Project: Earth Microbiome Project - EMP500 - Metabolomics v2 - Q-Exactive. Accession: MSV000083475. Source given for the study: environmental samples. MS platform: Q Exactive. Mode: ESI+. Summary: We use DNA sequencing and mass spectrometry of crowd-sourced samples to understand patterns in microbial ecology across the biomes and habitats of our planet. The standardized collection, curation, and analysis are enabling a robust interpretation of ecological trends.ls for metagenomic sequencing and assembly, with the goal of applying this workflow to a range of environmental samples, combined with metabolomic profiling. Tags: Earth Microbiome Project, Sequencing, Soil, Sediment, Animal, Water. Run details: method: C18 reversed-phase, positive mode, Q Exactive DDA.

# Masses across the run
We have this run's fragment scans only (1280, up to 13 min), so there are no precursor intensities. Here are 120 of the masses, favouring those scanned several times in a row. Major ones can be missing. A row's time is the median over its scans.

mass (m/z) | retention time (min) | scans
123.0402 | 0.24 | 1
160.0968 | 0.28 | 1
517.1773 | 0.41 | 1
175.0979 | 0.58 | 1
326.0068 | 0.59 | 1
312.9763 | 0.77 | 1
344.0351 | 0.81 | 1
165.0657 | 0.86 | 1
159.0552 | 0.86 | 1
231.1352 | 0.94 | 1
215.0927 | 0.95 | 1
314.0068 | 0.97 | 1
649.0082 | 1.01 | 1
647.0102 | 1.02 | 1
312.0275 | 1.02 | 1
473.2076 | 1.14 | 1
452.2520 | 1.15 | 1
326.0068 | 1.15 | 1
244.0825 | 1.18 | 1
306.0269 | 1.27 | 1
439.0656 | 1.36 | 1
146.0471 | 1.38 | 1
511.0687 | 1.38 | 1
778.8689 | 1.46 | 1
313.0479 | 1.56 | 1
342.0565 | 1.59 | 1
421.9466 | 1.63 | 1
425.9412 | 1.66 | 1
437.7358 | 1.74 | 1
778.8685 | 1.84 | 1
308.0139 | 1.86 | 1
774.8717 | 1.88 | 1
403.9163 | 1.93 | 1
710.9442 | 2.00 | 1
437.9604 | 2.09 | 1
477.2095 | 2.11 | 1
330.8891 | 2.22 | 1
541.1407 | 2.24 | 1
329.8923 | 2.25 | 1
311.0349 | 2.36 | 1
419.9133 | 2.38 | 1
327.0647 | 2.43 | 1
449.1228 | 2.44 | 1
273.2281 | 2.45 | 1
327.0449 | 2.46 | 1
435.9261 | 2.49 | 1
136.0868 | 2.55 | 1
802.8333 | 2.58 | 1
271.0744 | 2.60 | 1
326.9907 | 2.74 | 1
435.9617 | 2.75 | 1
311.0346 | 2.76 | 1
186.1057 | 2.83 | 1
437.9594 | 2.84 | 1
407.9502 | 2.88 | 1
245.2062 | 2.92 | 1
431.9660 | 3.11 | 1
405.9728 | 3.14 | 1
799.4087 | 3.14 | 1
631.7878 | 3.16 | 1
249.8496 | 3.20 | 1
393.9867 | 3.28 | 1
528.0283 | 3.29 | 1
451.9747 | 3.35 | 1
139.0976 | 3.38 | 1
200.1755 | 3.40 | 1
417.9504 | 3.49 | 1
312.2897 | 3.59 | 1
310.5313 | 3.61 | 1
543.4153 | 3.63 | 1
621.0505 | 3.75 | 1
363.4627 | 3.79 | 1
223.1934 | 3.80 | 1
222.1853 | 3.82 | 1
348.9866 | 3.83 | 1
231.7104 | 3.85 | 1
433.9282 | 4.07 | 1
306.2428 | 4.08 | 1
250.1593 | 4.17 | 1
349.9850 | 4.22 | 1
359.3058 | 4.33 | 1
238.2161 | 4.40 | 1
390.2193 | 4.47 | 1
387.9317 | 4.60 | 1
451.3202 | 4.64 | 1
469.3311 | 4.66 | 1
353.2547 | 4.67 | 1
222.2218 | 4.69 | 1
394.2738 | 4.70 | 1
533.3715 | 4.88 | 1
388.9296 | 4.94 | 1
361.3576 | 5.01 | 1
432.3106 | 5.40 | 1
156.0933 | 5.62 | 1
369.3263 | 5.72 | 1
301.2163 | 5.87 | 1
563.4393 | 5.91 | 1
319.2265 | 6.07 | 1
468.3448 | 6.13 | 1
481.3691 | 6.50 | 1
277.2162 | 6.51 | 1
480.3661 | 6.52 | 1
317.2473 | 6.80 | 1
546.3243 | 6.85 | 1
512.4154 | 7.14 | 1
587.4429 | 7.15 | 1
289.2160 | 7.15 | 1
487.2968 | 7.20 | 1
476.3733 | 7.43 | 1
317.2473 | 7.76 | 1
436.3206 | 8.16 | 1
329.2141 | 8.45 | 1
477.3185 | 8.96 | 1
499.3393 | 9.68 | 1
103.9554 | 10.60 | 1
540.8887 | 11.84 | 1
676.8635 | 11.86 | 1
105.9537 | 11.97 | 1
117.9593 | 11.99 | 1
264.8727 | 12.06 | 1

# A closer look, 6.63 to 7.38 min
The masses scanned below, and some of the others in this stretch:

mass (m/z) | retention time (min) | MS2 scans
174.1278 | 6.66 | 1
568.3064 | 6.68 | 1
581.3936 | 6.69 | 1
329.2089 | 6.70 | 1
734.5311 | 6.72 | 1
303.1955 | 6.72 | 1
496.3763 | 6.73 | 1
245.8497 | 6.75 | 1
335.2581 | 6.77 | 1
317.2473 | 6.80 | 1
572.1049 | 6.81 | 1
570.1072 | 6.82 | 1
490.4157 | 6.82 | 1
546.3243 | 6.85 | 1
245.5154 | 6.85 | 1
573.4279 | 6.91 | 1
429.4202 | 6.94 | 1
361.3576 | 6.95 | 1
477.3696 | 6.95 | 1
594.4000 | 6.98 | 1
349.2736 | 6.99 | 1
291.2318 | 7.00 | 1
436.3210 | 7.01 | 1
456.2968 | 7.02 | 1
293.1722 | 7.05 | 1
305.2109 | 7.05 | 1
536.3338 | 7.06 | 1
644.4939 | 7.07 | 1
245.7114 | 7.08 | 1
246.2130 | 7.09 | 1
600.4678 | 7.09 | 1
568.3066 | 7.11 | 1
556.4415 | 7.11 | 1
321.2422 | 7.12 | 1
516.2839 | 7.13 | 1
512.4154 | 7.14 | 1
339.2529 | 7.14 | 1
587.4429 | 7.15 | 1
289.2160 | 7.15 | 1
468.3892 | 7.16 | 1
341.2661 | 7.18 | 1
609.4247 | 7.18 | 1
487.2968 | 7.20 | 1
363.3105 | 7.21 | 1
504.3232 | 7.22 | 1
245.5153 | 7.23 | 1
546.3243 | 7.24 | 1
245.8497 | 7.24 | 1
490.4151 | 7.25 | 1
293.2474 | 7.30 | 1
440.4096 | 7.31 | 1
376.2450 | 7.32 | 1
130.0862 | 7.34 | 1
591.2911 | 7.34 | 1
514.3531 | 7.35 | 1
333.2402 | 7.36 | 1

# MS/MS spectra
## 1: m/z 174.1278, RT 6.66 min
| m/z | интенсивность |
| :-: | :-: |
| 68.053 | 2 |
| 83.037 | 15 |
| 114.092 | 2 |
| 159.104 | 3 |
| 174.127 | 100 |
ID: Best ion formula, uncertain: C12H16N+.

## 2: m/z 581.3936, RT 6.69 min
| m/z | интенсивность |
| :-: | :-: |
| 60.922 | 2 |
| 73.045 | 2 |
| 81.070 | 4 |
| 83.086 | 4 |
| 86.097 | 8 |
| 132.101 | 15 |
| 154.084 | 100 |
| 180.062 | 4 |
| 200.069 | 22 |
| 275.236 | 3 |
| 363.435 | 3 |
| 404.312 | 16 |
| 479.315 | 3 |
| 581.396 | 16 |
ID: Small ions: 132.101 C6H14NO2+, 86.097 C5H12N+. Formula: undetermined. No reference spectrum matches.

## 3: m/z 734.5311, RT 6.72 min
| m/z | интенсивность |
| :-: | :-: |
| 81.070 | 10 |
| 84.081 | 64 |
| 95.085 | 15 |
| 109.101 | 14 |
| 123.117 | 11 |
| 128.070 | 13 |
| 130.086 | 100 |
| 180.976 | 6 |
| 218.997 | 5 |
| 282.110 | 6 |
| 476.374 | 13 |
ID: Composition C41H72N3O8+; not identified further. Estimated probability 0.94. Likely class: Carboxylic acids and derivatives.
Peak formulas, by exact mass:
- m/z 81.070 C6H9+
- m/z 84.081 C5H10N+
- m/z 95.085 C7H11+
- m/z 109.101 C8H13+
- m/z 123.117 C9H15+
- m/z 128.070 C6H10NO2+
- m/z 130.086 C6H12NO2+
- m/z 476.374 C29H50NO4+

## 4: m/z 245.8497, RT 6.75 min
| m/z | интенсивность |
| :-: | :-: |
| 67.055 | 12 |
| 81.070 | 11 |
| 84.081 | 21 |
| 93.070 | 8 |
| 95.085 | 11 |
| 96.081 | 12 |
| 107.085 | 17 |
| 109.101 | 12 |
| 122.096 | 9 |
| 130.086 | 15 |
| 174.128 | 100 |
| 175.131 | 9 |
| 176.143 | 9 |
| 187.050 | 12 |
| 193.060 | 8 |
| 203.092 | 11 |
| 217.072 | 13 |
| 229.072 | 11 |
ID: Formula: undetermined. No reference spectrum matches.

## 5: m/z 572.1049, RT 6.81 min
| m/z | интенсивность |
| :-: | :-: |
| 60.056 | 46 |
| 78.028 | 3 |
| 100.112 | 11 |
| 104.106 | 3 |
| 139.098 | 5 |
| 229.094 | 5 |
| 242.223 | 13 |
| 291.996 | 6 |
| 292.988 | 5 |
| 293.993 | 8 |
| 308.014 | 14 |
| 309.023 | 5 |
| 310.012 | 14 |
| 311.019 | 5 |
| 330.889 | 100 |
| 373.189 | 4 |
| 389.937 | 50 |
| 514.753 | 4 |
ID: Small ions: 139.098 C6H11N4+, 100.112 C6H14N+. Formula: undetermined. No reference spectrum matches.

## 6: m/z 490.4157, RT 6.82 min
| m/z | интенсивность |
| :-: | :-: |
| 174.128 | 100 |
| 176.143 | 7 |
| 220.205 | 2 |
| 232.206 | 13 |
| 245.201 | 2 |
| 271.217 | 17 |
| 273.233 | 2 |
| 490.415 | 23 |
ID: Formula candidates: C33H52N3+ 0.58. If right, neutral C33H51N3, [M+H]+. Assuming C33H52N3+: fragments: 271.217 C18H27N2+, 232.206 C16H26N+, 176.143 C12H18N+, 174.128 C12H16N+. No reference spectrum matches.

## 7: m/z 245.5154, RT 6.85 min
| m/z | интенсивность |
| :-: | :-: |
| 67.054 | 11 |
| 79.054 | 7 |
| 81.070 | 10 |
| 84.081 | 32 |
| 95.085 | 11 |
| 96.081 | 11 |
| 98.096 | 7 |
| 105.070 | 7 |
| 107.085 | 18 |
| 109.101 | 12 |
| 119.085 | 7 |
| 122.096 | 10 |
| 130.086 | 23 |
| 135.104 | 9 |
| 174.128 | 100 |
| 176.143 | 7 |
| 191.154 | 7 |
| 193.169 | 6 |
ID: Formula: undetermined. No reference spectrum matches.

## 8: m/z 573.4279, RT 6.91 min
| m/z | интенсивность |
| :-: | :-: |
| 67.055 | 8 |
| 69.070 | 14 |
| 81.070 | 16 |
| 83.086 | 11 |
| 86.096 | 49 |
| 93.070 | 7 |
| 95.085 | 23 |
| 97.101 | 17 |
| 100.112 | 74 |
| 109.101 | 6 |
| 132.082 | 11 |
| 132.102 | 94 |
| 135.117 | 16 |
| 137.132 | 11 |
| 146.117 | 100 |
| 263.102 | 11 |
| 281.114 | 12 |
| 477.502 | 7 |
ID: Small ions: 146.117 C7H16NO2+, 137.132 C10H17+, 135.117 C10H15+, 132.102 C6H14NO2+, 109.101 C8H13+, 100.112 C6H14N+, 97.101 C7H13+, 95.085 C7H11+, 93.070 C7H9+, 86.096 C5H12N+, 83.086 C6H11+, 81.070 C6H9+, 69.070 C5H9+, 67.055 C5H7+. Formula candidates: C34H57N2O5+ 0.12. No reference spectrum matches.

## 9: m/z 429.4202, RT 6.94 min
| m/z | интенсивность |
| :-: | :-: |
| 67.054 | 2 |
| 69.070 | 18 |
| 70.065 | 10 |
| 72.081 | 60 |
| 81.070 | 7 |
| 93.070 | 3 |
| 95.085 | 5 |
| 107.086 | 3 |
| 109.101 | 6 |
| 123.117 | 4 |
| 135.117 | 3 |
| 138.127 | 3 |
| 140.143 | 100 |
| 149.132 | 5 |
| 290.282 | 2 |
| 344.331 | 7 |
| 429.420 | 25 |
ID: Likely formula C29H52N2 ([M+H]+, ion C29H53N2+). Estimated probability 0.96.
Candidates for C29H52N2 [M+H]+, with the chance of each:
- CC(C)=CCNCCCCN(CC=C(C)C)CC1C(C)=CCC2C(C)(C)CCCC12C (0.56)
- none of these (0.44)
Peak formulas, by exact mass:
- m/z 69.070 C5H9+
- m/z 70.065 C4H8N+
- m/z 72.081 C4H10N+
- m/z 81.070 C6H9+
- m/z 95.085 C7H11+
- m/z 109.101 C8H13+
- m/z 123.117 C9H15+
- m/z 140.143 C9H18N+
- m/z 149.132 C11H17+
- m/z 344.331 C24H42N+
- m/z 429.420 C29H53N2+ (precursor)

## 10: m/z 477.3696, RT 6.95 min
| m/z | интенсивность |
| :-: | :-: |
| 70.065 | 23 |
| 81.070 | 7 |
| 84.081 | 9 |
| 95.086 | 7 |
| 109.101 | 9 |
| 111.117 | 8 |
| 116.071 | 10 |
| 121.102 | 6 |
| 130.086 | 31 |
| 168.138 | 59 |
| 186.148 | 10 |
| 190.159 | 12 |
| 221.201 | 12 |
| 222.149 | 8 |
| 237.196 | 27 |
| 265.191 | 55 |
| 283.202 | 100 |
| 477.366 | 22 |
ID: Small ions: 168.138 C10H18NO+, 130.086 C6H12NO2+, 121.102 C9H13+, 116.071 C5H10NO2+, 111.117 C8H15+, 109.101 C8H13+, 95.086 C7H11+, 84.081 C5H10N+, 81.070 C6H9+, 70.065 C4H8N+. Formula candidates: C28H49N2O4+ 0.37. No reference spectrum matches.

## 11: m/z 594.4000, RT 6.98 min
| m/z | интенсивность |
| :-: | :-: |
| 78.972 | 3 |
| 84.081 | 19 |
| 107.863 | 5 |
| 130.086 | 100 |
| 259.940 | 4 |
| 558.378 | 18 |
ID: Composition C33H56NO8+; not identified further. Estimated probability 0.98. Likely class: Carboxylic acids and derivatives.
Candidates for C33H55NO8 [M+H]+, with the chance of each:
- COC1CC(C=C(C)C(OC(=O)C2CCCCN2C(=O)C(=O)C2(O)OC(C(C)C)C(OC)CC2C)C(C)C)CCC1C (0.16)
- COC1CC(C=C(C)C(OC(=O)C2CCCCN2C(=O)C(=O)C2(O)CC(C(C)C)C(OC)CC2C)C(C)C)CCC1O (0.03)
- none of these (0.81)
Peak formulas, by exact mass:
- m/z 84.081 C5H10N+
- m/z 130.086 C6H12NO2+
- m/z 558.378 C33H52NO6+

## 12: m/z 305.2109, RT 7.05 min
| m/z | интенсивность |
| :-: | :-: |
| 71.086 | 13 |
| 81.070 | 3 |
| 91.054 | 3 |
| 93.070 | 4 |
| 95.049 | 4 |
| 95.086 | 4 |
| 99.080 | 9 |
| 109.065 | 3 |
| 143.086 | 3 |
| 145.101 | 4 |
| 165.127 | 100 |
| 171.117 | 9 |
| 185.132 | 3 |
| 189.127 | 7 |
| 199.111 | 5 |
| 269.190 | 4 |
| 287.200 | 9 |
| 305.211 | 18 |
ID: Composition C19H29O3+; not identified further. Estimated probability 0.98.
Peak formulas, by exact mass:
- m/z 71.086 C5H11+
- m/z 93.070 C7H9+
- m/z 95.049 C6H7O+
- m/z 99.080 C6H11O+
- m/z 165.127 C11H17O+
- m/z 171.117 C13H15+
- m/z 189.127 C13H17O+
- m/z 287.200 C19H27O2+
- m/z 305.211 C19H29O3+ (precursor)

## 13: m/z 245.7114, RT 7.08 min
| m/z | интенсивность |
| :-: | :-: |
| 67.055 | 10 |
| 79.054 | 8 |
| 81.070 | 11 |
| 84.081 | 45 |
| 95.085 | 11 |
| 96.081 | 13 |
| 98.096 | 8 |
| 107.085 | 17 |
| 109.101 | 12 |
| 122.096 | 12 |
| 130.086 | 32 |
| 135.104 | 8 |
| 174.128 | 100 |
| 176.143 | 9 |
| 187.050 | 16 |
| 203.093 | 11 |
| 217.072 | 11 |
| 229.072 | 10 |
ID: Formula: undetermined. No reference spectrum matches.

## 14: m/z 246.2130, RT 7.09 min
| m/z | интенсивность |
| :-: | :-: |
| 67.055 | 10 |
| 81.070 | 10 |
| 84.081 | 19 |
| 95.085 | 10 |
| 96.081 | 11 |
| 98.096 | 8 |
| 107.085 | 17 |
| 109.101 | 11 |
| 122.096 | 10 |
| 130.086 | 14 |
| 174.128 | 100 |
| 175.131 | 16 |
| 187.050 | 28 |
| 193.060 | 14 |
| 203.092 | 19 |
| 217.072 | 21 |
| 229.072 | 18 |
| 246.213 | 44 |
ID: Formula: undetermined. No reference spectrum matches.

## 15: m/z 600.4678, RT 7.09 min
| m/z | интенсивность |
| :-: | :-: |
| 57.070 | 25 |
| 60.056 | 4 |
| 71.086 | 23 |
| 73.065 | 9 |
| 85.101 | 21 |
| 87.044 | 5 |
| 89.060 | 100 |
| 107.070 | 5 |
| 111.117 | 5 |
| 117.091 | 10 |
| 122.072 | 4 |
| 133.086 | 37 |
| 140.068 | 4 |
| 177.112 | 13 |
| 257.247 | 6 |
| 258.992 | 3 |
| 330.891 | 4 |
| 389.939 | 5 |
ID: C30H62O10, seen as [M+NH4]+. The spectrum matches Polidocanol, CCCCCCCCCCCCOCCOCCOCCOCCOCCOCCOCCOCCOCCO (MSI level 2). Branching and double-bond position are not determined by this spectrum.
Peak formulas, by exact mass:
- m/z 57.070 C4H9+
- m/z 71.086 C5H11+
- m/z 73.065 C4H9O+
- m/z 85.101 C6H13+
- m/z 89.060 C4H9O2+
- m/z 117.091 C6H13O2+
- m/z 133.086 C6H13O3+
- m/z 177.112 C8H17O4+
- m/z 257.247 C16H33O2+

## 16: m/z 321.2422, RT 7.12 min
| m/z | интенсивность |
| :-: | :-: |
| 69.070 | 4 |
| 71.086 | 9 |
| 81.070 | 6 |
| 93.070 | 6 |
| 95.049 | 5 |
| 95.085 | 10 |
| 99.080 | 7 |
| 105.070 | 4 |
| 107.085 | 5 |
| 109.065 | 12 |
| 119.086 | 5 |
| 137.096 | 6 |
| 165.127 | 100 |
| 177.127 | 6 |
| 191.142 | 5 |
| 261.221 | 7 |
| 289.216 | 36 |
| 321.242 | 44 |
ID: Composition C20H33O3+; not identified further. Estimated probability 0.92.
Peak formulas, by exact mass:
- m/z 69.070 C5H9+
- m/z 71.086 C5H11+
- m/z 81.070 C6H9+
- m/z 93.070 C7H9+
- m/z 95.049 C6H7O+
- m/z 95.085 C7H11+
- m/z 99.080 C6H11O+
- m/z 105.070 C8H9+
- m/z 107.085 C8H11+
- m/z 109.065 C7H9O+
- m/z 119.086 C9H11+
- m/z 137.096 C9H13O+
- m/z 165.127 C11H17O+
- m/z 177.127 C12H17O+
- m/z 191.142 C13H19O+
- m/z 261.221 C18H29O+
- m/z 289.216 C19H29O2+
- m/z 321.242 C20H33O3+ (precursor)

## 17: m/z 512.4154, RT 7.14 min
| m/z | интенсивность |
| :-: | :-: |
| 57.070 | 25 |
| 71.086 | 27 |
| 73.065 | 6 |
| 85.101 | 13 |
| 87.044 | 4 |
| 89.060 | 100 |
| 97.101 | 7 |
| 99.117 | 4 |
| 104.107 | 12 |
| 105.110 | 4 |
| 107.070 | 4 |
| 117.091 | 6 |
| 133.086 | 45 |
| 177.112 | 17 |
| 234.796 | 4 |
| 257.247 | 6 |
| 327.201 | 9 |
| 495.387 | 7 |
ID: Composition C26H58NO8+; not identified further. Estimated probability 1.00. Likely class: Organooxygen compounds.
Peak formulas, by exact mass:
- m/z 57.070 C4H9+
- m/z 71.086 C5H11+
- m/z 73.065 C4H9O+
- m/z 85.101 C6H13+
- m/z 89.060 C4H9O2+
- m/z 97.101 C7H13+
- m/z 99.117 C7H15+
- m/z 117.091 C6H13O2+
- m/z 133.086 C6H13O3+
- m/z 177.112 C8H17O4+
- m/z 257.247 C16H33O2+
- m/z 327.201 C14H31O8+

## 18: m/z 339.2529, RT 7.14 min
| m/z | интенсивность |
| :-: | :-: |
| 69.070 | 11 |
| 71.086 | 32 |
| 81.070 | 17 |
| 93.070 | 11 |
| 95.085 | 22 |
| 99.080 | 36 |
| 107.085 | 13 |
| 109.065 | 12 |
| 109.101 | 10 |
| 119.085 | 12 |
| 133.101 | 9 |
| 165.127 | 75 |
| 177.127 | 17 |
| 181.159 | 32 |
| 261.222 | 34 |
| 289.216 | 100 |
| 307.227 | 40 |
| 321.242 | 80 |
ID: Composition C20H35O4+; not identified further. Estimated probability 1.00.
Peak formulas, by exact mass:
- m/z 69.070 C5H9+
- m/z 71.086 C5H11+
- m/z 81.070 C6H9+
- m/z 93.070 C7H9+
- m/z 95.085 C7H11+
- m/z 99.080 C6H11O+
- m/z 107.085 C8H11+
- m/z 109.065 C7H9O+
- m/z 109.101 C8H13+
- m/z 119.085 C9H11+
- m/z 133.101 C10H13+
- m/z 165.127 C11H17O+
- m/z 177.127 C12H17O+
- m/z 181.159 C12H21O+
- m/z 261.222 C18H29O+
- m/z 289.216 C19H29O2+
- m/z 307.227 C19H31O3+
- m/z 321.242 C20H33O3+

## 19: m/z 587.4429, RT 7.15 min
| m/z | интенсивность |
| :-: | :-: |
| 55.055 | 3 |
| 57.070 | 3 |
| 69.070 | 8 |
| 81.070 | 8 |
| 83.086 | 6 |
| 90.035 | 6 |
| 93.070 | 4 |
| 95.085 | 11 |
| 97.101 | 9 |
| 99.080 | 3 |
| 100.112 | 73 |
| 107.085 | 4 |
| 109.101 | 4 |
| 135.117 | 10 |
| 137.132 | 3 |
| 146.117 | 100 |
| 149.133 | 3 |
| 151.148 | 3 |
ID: Small ions: 146.117 C7H16NO2+, 135.117 C10H15+, 100.112 C6H14N+, 97.101 C7H13+, 95.085 C7H11+, 83.086 C6H11+, 81.070 C6H9+, 69.070 C5H9+. Formula candidates: C35H59N2O5+ 0.26. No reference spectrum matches.

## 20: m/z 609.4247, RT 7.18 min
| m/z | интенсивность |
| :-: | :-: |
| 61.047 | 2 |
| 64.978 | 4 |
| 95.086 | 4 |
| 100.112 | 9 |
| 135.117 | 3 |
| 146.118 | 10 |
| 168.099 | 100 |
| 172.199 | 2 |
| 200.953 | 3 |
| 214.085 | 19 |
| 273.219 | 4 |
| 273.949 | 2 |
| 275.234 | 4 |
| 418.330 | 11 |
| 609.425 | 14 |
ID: Small ions: 146.118 C7H16NO2+, 100.112 C6H14N+. Formula: undetermined. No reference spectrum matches.

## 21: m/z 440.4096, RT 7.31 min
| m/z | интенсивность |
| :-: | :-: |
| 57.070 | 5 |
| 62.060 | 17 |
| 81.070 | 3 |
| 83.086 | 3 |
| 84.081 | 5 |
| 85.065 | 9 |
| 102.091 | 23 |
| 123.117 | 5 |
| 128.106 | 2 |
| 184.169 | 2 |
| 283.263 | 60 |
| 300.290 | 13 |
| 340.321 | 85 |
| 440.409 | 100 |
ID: Likely formula C27H53NO3 ([M+H]+, ion C27H54NO3+). Estimated probability 0.98. Likely class: Fatty Acyls.
Candidates for C27H53NO3 [M+H]+, with the chance of each:
- CCCCCCCCCCCCCCCC(=O)OCCN1C(C)(C)CC(O)CC1(C)C (in silico) (0.20)
- none of these (0.80)
Peak formulas, by exact mass:
- m/z 57.070 C4H9+
- m/z 62.060 C2H8NO+
- m/z 84.081 C5H10N+
- m/z 85.065 C5H9O+
- m/z 102.091 C5H12NO+
- m/z 123.117 C9H15+
- m/z 283.263 C18H35O2+
- m/z 300.290 C18H38NO2+
- m/z 340.321 C21H42NO2+
- m/z 440.409 C27H54NO3+ (precursor)

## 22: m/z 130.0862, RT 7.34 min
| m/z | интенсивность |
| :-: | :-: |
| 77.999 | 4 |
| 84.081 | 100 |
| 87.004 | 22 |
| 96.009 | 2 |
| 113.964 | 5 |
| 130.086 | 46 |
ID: Likely formula C6H11NO2 ([M+H]+, ion C6H12NO2+). Estimated probability 0.97. Likely class: Carboxylic acids and derivatives.
Candidates for C6H11NO2 [M+H]+, with the chance of each:
- Pipecolic acid, O=C(O)C1CCCCN1 (0.30)
- none of these (0.70)
Peak formulas, by exact mass:
- m/z 84.081 C5H10N+
- m/z 130.086 C6H12NO2+ (precursor)

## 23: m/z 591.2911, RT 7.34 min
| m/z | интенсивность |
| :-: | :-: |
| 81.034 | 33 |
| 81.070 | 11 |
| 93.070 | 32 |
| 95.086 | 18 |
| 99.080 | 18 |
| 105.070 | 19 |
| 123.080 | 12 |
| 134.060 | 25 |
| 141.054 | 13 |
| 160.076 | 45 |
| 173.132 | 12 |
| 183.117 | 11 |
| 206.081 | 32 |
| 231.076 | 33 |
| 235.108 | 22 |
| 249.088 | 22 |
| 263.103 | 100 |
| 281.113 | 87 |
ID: Likely formula C30H42N2O10 ([M+H]+, ion C30H43N2O10+). Estimated probability 0.95. Likely class: Azoles.
Peak formulas, by exact mass:
- m/z 81.034 C5H5O+
- m/z 81.070 C6H9+
- m/z 93.070 C7H9+
- m/z 95.086 C7H11+
- m/z 99.080 C6H11O+
- m/z 105.070 C8H9+
- m/z 123.080 C8H11O+
- m/z 134.060 C8H8NO+
- m/z 141.054 C7H9O3+
- m/z 160.076 C10H10NO+
- m/z 173.132 C13H17+
- m/z 183.117 C14H15+
- m/z 206.081 C11H12NO3+
- m/z 231.076 C12H11N2O3+
- m/z 235.108 C12H15N2O3+
- m/z 249.088 C12H13N2O4+
- m/z 263.103 C13H15N2O4+
- m/z 281.113 C13H17N2O5+

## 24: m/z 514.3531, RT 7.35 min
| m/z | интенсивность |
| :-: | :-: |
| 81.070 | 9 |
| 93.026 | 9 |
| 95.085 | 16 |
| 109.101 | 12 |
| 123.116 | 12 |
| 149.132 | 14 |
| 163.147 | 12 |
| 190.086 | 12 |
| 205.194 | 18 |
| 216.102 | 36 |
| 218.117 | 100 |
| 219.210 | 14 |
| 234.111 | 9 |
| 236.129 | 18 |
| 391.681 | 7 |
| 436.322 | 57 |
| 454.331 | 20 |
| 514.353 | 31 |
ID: Likely formula C31H47NO5 ([M+H]+, ion C31H48NO5+). Estimated probability 0.74.
Peak formulas, by exact mass:
- m/z 81.070 C6H9+
- m/z 95.085 C7H11+
- m/z 109.101 C8H13+
- m/z 123.116 C9H15+
- m/z 149.132 C11H17+
- m/z 163.147 C12H19+
- m/z 190.086 C11H12NO2+
- m/z 205.194 C15H25+
- m/z 216.102 C13H14NO2+
- m/z 218.117 C13H16NO2+
- m/z 219.210 C16H27+
- m/z 234.111 C13H16NO3+
- m/z 236.129 C13H18NO3+
- m/z 436.322 C29H42NO2+
- m/z 454.331 C29H44NO3+
- m/z 514.353 C31H48NO5+ (precursor)

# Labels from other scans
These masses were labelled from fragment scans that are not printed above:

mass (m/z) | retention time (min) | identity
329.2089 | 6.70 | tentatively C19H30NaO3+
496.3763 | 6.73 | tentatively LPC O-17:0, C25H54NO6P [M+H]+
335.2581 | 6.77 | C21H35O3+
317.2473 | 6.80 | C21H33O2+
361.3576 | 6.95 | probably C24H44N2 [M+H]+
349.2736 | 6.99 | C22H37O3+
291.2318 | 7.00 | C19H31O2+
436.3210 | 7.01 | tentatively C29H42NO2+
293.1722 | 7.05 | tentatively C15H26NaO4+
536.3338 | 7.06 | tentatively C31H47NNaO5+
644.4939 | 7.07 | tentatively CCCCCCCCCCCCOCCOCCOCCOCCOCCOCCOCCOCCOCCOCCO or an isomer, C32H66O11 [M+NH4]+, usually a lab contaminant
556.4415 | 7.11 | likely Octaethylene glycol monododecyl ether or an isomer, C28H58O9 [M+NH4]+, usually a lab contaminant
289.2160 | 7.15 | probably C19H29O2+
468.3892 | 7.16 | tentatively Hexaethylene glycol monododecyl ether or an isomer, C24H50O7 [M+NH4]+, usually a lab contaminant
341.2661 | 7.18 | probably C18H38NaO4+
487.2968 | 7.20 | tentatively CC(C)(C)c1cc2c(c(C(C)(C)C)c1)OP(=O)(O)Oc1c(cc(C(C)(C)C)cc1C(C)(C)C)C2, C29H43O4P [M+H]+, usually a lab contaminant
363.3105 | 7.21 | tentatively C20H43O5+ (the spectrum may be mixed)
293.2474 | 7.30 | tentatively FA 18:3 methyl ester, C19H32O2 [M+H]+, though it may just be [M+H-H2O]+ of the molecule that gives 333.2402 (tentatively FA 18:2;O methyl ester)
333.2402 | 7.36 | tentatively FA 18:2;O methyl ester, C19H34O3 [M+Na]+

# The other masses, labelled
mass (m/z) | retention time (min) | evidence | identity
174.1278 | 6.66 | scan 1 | tentatively C12H16N+
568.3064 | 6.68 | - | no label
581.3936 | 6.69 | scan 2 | no label
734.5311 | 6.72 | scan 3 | C41H72N3O8+
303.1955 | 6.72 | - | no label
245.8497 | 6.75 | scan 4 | no label
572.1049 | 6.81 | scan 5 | no label
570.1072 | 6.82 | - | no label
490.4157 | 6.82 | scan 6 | no label
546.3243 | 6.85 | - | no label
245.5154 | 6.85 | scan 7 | no label
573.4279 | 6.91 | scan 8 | no label
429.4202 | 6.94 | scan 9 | probably C29H52N2 [M+H]+
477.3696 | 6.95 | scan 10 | no label
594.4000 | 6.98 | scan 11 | C33H56NO8+
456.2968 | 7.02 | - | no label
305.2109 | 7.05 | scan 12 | C19H29O3+
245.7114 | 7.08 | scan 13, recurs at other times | no label (perhaps background, or a peak's tail)
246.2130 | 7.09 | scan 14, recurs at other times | no label (perhaps background, or a peak's tail)
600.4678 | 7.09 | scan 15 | putatively Polidocanol or an isomer, C30H62O10 [M+NH4]+, usually a lab contaminant
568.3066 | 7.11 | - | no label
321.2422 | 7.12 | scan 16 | C20H33O3+
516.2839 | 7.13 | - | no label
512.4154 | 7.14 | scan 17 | C26H58NO8+, in a PEG-type series, so probably a contaminant
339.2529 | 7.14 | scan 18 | C20H35O4+
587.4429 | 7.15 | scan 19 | no label
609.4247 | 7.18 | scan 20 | no label
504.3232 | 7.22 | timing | probably [M+NH4]+ of the molecule that gives 487.2968 (C29H43O4P), usually a lab contaminant
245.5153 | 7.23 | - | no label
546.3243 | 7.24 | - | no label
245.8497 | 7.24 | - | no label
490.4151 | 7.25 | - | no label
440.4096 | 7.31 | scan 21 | probably C27H53NO3 [M+H]+
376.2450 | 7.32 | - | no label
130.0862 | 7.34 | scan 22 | probably C6H11NO2 [M+H]+
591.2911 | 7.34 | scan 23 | probably C30H42N2O10 [M+H]+
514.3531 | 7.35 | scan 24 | probably C31H47NO5 [M+H]+

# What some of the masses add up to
- At 7.20 min, 2 masses probably come from one molecule, tentatively CC(C)(C)c1cc2c(c(C(C)(C)C)c1)OP(=O)(O)Oc1c(cc(C(C)(C)C)cc1C(C)(C)C)C2 (C29H43O4P), usually a lab contaminant: 487.2968 [M+H]+ and 504.3232 [M+NH4]+.